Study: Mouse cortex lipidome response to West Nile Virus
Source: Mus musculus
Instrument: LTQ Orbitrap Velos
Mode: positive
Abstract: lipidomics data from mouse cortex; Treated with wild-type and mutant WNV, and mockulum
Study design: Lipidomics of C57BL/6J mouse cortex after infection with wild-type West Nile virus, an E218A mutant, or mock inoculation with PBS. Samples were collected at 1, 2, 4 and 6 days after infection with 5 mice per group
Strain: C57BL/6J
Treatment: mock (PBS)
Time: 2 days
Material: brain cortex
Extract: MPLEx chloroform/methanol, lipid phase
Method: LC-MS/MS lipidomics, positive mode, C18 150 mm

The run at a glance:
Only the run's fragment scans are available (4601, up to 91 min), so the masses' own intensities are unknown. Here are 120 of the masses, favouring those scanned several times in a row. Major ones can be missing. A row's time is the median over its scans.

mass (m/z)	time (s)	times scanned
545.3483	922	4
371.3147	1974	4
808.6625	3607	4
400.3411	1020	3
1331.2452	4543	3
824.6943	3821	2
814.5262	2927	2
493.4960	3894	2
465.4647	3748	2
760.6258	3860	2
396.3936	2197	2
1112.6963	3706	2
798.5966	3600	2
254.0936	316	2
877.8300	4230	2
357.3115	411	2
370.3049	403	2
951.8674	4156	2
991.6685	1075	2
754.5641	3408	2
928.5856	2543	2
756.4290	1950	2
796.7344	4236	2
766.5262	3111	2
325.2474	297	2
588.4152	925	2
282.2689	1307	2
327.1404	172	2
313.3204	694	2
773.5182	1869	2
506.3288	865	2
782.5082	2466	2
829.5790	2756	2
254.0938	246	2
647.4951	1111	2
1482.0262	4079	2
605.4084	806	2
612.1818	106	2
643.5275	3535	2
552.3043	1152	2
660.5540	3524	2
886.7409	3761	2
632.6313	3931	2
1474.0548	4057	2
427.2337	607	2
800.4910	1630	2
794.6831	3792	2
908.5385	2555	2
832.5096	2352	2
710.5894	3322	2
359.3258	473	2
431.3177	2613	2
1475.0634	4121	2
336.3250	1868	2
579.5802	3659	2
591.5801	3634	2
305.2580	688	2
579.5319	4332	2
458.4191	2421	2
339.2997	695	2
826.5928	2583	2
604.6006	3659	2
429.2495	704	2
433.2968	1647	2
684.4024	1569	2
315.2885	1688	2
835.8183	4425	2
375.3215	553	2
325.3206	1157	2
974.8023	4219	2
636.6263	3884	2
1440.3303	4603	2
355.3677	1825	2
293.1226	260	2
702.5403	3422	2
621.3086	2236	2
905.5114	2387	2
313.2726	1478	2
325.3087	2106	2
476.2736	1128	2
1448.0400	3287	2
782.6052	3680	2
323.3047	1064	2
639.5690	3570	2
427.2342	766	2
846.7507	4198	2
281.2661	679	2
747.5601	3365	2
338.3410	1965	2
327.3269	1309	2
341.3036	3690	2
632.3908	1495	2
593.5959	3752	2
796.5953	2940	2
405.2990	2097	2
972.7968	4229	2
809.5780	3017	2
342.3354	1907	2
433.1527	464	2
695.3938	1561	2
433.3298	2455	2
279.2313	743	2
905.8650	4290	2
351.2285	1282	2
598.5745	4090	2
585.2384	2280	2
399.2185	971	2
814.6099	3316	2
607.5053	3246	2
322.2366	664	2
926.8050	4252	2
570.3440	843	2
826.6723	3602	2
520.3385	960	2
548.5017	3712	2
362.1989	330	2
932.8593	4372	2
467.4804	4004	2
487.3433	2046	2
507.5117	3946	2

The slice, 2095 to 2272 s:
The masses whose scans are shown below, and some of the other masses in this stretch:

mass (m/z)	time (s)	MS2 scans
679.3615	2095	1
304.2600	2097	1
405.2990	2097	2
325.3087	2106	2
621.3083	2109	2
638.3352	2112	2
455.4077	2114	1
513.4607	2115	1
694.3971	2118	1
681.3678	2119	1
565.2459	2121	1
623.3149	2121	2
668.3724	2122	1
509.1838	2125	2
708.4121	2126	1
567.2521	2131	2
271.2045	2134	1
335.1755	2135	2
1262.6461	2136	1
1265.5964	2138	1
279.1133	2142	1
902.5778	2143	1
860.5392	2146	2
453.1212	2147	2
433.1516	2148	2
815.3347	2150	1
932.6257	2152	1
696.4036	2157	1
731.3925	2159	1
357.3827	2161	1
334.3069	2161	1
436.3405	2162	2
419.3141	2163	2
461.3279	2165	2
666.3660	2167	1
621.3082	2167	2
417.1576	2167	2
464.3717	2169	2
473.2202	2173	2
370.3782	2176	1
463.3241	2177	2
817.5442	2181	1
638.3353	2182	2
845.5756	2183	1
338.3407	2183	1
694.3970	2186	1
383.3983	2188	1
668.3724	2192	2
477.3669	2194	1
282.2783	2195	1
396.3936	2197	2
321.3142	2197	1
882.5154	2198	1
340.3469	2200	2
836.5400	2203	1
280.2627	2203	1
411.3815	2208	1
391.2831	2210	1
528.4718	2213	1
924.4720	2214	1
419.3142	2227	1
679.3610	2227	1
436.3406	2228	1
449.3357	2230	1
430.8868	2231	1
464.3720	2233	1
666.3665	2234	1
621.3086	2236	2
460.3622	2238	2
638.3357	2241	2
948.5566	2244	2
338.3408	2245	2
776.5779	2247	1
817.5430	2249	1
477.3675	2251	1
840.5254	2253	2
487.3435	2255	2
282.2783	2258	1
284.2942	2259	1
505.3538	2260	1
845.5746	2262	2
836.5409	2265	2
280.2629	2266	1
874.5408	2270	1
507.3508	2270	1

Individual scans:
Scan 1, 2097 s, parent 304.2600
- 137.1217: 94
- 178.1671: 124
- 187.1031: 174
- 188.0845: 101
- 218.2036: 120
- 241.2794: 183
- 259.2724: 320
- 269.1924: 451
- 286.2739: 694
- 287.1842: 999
Best ion formula, uncertain: C18H35NNaO+. This ion alone may not settle the call.

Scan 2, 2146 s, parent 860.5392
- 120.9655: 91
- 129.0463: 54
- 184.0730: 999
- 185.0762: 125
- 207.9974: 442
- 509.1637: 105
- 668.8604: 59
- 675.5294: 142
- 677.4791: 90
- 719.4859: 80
Best ion formula, uncertain: C48H79NO10P+. This ion alone may not settle the call.
Peak formulas, by exact mass:
  184.0730 = C5H15NO4P+

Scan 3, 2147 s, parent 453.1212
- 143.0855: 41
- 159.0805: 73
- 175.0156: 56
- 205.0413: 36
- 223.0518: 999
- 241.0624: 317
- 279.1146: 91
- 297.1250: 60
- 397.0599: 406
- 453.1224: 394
Tentative formulas, best first: C21H27O7P2+, score 0.31. Losses from the precursor: C4H8 to 397.0599.

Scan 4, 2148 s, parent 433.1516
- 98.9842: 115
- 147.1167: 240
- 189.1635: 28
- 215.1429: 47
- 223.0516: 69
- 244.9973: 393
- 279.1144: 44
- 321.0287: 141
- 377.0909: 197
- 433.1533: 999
Tentative formulas, best first: C19H31O7P2+, score 0.19. Losses from the precursor: C4H8 to 377.0909. By mass alone: 147.1167 C11H15+.

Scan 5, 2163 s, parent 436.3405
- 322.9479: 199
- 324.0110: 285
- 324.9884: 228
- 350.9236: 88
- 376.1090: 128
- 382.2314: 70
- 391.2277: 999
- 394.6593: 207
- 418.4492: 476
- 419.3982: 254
Best ion formula, uncertain: C26H46NO4+. Much of the strong signal is not assigned to this ion.

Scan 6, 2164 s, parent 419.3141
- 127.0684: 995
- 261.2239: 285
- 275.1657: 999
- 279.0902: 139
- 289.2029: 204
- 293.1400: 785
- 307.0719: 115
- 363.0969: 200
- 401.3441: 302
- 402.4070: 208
Best ion formula, uncertain: C26H43O4+. This scan alone may not settle the call. Much of the strong signal is not assigned to this ion.

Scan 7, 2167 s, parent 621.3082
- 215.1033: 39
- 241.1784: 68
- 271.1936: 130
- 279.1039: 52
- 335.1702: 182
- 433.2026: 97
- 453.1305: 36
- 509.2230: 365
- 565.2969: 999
The ion is C33H51O7P2+. This scan alone may not settle the call.

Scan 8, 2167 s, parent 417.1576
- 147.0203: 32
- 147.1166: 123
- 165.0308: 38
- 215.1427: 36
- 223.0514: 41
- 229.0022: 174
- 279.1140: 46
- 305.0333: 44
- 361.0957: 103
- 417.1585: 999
Ion C19H31O6P2+, likely [M+H]+ of C19H30O6P2; structure open.
Peak formulas, by exact mass:
  147.0203 = C5H8O3P+
  147.1166 = C11H15+
  215.1427 = C15H19O+
  223.0514 = C11H12O3P+
  229.0022 = C5H11O6P2+
  279.1140 = C15H20O3P+
  305.0333 = C11H15O6P2+
  361.0957 = C15H23O6P2+ (loss of C4H8)
  417.1585 = C19H31O6P2+ (precursor)
Possible structures for C19H30O6P2 [M+H]+ (probability):
  CC(C)(C)c1ccc(OP2OCC3(COP(O)OC3)CO2)c(C(C)(C)C)c1 (0.50)
  something else (0.50)

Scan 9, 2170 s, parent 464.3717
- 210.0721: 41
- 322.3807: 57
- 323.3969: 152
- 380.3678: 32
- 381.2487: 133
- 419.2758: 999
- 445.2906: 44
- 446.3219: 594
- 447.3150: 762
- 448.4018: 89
The ion is C28H50NO4+. This scan alone may not settle the call. Much of the strong signal is not assigned to this ion.

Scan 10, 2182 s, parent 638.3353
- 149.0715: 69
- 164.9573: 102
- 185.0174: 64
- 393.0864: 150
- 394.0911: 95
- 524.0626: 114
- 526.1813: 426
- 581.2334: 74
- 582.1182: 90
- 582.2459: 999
Best ion formula, uncertain: C33H54NO7P2+. This ion alone may not settle the call. Much of the strong signal is not assigned to this ion.

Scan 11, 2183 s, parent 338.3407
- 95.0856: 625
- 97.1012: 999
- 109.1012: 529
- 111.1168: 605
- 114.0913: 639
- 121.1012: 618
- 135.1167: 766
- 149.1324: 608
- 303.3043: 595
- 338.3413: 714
Ion C22H44NO+, likely [M+H]+ of C22H43NO; structure open. Class: Fatty Acyls.
Peak formulas, by exact mass:
  95.0856 = C7H11+
  97.1012 = C7H13+
  109.1012 = C8H13+
  111.1168 = C8H15+
  114.0913 = C6H12NO+
  121.1012 = C9H13+
  135.1167 = C10H15+
  149.1324 = C11H17+
  303.3043 = C22H39+ (loss of H2O + NH3)
  338.3413 = C22H44NO+ (precursor)

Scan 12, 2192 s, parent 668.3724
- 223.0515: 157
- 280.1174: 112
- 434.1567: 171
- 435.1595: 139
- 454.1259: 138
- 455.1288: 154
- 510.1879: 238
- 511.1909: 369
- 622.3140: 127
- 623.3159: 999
Losses from the precursor: C2H7N to 623.3159.

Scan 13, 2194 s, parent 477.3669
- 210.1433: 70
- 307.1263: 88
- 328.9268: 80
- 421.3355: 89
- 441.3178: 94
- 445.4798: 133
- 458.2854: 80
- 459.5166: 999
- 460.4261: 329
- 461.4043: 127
Best ion formula, uncertain: C28H49N2O4+. This scan alone may not settle the call.

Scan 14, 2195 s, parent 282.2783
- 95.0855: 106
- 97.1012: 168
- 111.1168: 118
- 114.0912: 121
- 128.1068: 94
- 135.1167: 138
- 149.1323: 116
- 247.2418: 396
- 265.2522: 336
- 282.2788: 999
A weak lead: FA 18:1 amide, C18H35NO, [M+H]+.
Peak formulas, by exact mass:
  95.0855 = C7H11+
  97.1012 = C7H13+
  111.1168 = C8H15+
  114.0912 = C6H12NO+
  128.1068 = C7H14NO+
  135.1167 = C10H15+
  149.1323 = C11H17+
  247.2418 = C18H31+ (loss of H2O + NH3)
  265.2522 = C18H33O+ (loss of NH3)
  282.2788 = C18H36NO+ (precursor)

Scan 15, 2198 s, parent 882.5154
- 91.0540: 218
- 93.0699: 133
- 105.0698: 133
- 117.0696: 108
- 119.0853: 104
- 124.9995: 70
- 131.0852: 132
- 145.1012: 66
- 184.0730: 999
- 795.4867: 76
By mass alone: 145.1012 C11H13+, 131.0852 C10H11+, 119.0853 C9H11+, 117.0696 C9H9+, 105.0698 C8H9+, 93.0699 C7H9+, 91.0540 C7H7+.

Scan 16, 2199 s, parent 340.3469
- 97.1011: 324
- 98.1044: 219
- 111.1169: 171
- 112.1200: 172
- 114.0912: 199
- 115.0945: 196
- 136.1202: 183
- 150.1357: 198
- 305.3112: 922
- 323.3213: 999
Losses from the precursor: NH3 to 323.3213, H2O + NH3 to 305.3112. By mass alone: 114.0912 C6H12NO+, 111.1169 C8H15+, 97.1011 C7H13+.

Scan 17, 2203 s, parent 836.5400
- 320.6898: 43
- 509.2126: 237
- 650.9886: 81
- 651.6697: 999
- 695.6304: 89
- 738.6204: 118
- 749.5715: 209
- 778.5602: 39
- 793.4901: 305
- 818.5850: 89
The ion is C46H79NO10P+. This scan alone may not settle the call. Much of the strong signal is not assigned to this ion.

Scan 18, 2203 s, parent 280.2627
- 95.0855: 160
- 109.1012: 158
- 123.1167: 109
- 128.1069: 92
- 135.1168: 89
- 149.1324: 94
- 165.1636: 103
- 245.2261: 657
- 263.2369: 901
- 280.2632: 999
A weak lead: FA 18:2 amide, C18H33NO, [M+H]+.
Peak formulas, by exact mass:
  95.0855 = C7H11+
  109.1012 = C8H13+
  123.1167 = C9H15+
  128.1069 = C7H14NO+
  135.1168 = C10H15+
  149.1324 = C11H17+
  165.1636 = C12H21+
  245.2261 = C18H29+ (loss of H2O + NH3)
  263.2369 = C18H31O+ (loss of NH3)
  280.2632 = C18H34NO+ (precursor)

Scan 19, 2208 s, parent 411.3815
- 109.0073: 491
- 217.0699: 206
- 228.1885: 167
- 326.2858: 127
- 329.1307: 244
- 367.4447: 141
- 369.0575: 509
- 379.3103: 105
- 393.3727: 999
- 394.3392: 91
Best ion formula, uncertain: C26H51O3+.

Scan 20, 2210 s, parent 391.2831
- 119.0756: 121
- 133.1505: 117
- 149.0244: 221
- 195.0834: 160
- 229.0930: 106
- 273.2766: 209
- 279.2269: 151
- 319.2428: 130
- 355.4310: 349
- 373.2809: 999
Best ion formula, uncertain: C24H39O4+. Much of the strong signal is not assigned to this ion.

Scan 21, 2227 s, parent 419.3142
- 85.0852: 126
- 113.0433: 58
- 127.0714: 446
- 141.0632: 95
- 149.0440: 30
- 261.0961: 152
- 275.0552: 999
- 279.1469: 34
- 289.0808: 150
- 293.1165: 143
Best ion formula, uncertain: C26H43O4+. This ion alone may not settle the call. Much of the strong signal is not assigned to this ion.

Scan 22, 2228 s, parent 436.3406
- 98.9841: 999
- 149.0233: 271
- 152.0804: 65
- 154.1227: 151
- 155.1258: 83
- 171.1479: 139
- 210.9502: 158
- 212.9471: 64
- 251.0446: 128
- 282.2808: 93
Best ion formula, uncertain: C26H46NO4+. This scan alone may not settle the call. Much of the strong signal is not assigned to this ion.

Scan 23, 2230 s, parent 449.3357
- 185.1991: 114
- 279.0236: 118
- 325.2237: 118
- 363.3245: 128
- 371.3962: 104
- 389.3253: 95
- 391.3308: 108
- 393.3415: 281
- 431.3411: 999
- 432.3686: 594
Best ion formula, uncertain: C26H45N2O4+. This scan alone may not settle the call. Much of the strong signal is not assigned to this ion.

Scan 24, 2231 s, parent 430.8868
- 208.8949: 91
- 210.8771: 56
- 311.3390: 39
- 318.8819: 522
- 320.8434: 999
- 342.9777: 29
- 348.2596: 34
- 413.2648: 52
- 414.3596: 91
Reads as inorganic or metal-containing ion. This scan alone may not settle the call.

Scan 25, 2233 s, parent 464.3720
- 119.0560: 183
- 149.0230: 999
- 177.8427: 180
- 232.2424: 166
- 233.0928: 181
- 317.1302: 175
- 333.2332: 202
Ion C28H50NO4+, likely [M+NH4]+ of C28H46O4; structure open.

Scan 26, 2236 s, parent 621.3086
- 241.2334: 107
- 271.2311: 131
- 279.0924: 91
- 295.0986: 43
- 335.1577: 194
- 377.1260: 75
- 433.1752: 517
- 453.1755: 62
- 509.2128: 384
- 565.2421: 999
The ion is C33H51O7P2+. This scan alone may not settle the call.

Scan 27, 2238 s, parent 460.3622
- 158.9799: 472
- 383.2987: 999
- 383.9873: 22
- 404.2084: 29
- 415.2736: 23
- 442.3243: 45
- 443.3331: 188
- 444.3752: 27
The ion is C25H50NO6+. This scan alone may not settle the call.

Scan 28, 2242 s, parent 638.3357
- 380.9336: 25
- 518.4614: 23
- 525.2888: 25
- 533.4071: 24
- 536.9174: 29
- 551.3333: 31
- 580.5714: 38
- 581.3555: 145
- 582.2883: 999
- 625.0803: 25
Best ion formula, uncertain: C33H54NO7P2+. This ion alone may not settle the call.

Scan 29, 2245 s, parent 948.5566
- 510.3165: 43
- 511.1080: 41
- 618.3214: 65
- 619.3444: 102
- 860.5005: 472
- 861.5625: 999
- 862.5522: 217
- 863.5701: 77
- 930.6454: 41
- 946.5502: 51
Best ion formula, uncertain: C51H83NO13P+. This ion alone may not settle the call.
Peak formulas, by exact mass:
  618.3214 = C26H53NO13P+
  860.5005 = C51H73O9P+•
  861.5625 = C49H82O10P+ (loss of C2HNO3)

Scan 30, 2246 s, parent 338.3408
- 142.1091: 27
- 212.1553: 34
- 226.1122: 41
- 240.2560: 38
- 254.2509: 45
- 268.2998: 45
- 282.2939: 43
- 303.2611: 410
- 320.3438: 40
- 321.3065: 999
The ion is C22H44NO+. This scan alone may not settle the call. Much of the strong signal is not assigned to this ion.

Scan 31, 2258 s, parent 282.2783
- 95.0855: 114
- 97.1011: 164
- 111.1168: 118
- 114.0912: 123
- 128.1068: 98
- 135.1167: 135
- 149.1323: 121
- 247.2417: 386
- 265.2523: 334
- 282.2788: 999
A weak lead: FA 18:1 amide, C18H35NO, [M+H]+.
Peak formulas, by exact mass:
  95.0855 = C7H11+
  97.1011 = C7H13+
  111.1168 = C8H15+
  114.0912 = C6H12NO+
  128.1068 = C7H14NO+
  135.1167 = C10H15+
  149.1323 = C11H17+
  247.2417 = C18H31+ (loss of H2O + NH3)
  265.2523 = C18H33O+ (loss of NH3)
  282.2788 = C18H36NO+ (precursor)

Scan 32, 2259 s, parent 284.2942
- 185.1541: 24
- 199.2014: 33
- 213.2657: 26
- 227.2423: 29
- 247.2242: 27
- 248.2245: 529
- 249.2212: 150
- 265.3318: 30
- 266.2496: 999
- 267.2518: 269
Best ion formula, uncertain: C18H38NO+. This scan alone may not settle the call. Much of the strong signal is not assigned to this ion.

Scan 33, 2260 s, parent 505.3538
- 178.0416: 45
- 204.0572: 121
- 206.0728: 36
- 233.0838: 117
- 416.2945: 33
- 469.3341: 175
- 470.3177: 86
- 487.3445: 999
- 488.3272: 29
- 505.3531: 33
Tentative formulas, best first: C30H50ClN2O2+, score 0.21. Losses from the precursor: H2O to 487.3445, 2 H2O to 469.3341.

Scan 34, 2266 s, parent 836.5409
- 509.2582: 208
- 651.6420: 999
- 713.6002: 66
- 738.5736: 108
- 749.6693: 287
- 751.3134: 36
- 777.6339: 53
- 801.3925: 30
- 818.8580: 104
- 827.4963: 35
The ion is C46H79NO10P+. This scan alone may not settle the call. Much of the strong signal is not assigned to this ion.

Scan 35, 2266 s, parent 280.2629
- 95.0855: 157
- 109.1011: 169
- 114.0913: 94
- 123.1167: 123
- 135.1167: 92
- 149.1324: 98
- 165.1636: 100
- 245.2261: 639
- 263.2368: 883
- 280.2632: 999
Likely the lipid FA 18:2 amide (C18H33NO, [M+H]+).
Peak formulas, by exact mass:
  95.0855 = C7H11+
  109.1011 = C8H13+
  114.0913 = C6H12NO+
  123.1167 = C9H15+
  135.1167 = C10H15+
  149.1324 = C11H17+
  165.1636 = C12H21+
  245.2261 = C18H29+ (loss of H2O + NH3)
  263.2368 = C18H31O+ (loss of NH3)
  280.2632 = C18H34NO+ (precursor)

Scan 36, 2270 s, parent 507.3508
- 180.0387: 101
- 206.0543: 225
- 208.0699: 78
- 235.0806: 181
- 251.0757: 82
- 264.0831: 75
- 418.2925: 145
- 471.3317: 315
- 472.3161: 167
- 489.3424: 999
Losses from the precursor: H2O to 489.3424, H2O + NH3 to 472.3161, 2 H2O to 471.3317.

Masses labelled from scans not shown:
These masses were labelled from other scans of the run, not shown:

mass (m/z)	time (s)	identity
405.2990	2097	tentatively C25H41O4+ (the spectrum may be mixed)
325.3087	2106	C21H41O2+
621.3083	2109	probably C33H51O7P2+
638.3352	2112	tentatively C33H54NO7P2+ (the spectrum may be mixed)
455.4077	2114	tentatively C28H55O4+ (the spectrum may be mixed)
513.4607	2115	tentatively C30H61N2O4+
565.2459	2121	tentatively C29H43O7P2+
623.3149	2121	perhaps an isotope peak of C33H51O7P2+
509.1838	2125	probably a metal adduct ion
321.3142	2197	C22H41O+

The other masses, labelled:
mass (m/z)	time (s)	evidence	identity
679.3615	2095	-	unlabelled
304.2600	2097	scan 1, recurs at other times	tentatively C18H35NNaO+ (perhaps background, or a peak's tail)
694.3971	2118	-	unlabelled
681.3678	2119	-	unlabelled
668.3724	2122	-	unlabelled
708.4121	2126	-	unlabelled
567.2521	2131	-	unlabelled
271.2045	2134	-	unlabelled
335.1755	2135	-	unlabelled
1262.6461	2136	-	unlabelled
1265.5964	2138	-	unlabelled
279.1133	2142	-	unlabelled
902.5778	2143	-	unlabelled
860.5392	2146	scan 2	tentatively C48H79NO10P+
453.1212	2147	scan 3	unlabelled
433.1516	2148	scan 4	unlabelled
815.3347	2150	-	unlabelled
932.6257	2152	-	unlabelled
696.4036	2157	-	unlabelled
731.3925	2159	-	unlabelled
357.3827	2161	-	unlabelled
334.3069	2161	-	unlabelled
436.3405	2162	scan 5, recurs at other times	tentatively C26H46NO4+ (the spectrum may be mixed) (perhaps background, or a peak's tail)
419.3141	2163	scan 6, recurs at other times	tentatively C26H43O4+ (the spectrum may be mixed) (perhaps background, or a peak's tail)
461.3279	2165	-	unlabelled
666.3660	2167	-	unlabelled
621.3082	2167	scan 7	probably C33H51O7P2+
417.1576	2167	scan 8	probably C19H30O6P2 [M+H]+
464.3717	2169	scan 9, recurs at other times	probably C28H50NO4+ (the spectrum may be mixed) (perhaps background, or a peak's tail)
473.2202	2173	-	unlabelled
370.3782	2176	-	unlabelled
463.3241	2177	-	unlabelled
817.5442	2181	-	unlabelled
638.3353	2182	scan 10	tentatively C33H54NO7P2+ (the spectrum may be mixed)
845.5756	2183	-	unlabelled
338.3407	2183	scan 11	probably C22H43NO [M+H]+
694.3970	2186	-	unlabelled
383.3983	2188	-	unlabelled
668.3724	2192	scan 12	unlabelled
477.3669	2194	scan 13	tentatively C28H49N2O4+
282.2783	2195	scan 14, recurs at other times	tentatively FA 18:1 amide, C18H35NO [M+H]+, usually a lab contaminant (perhaps background, or a peak's tail)
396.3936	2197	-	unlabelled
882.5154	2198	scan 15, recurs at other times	unlabelled (perhaps background, or a peak's tail)
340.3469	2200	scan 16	unlabelled
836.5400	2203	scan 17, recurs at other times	probably C46H79NO10P+ (the spectrum may be mixed) (perhaps background, or a peak's tail)
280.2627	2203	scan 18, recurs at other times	tentatively FA 18:2 amide, C18H33NO [M+H]+ (perhaps background, or a peak's tail)
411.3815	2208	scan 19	tentatively C26H51O3+
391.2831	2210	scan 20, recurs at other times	tentatively C24H39O4+ (the spectrum may be mixed) (perhaps background, or a peak's tail)
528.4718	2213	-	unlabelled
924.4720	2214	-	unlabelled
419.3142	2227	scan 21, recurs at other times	tentatively C26H43O4+ (the spectrum may be mixed) (perhaps background, or a peak's tail)
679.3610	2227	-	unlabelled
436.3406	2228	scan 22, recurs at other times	tentatively C26H46NO4+ (the spectrum may be mixed) (perhaps background, or a peak's tail)
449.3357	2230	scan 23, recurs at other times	tentatively C26H45N2O4+ (the spectrum may be mixed) (perhaps background, or a peak's tail)
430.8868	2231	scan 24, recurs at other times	probably an inorganic or metal-containing ion (perhaps background, or a peak's tail)
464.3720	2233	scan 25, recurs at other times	probably C28H46O4 [M+NH4]+ (perhaps background, or a peak's tail)
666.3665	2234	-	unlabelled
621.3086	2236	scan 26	probably C33H51O7P2+
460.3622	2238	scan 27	probably C25H50NO6+
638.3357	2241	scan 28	tentatively C33H54NO7P2+
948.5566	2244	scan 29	tentatively C51H83NO13P+
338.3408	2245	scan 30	probably C22H44NO+ (the spectrum may be mixed)
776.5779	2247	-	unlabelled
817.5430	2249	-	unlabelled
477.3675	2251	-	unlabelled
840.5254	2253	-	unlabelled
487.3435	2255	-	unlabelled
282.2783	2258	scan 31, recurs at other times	tentatively FA 18:1 amide, C18H35NO [M+H]+, usually a lab contaminant (perhaps background, or a peak's tail)
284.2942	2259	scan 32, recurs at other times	tentatively C18H38NO+ (the spectrum may be mixed) (perhaps background, or a peak's tail)
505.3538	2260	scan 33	unlabelled
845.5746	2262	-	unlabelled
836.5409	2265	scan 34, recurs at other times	probably C46H79NO10P+ (the spectrum may be mixed) (perhaps background, or a peak's tail)
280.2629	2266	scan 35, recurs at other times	likely FA 18:2 amide, C18H33NO [M+H]+ (perhaps background, or a peak's tail)
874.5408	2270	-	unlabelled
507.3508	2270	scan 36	unlabelled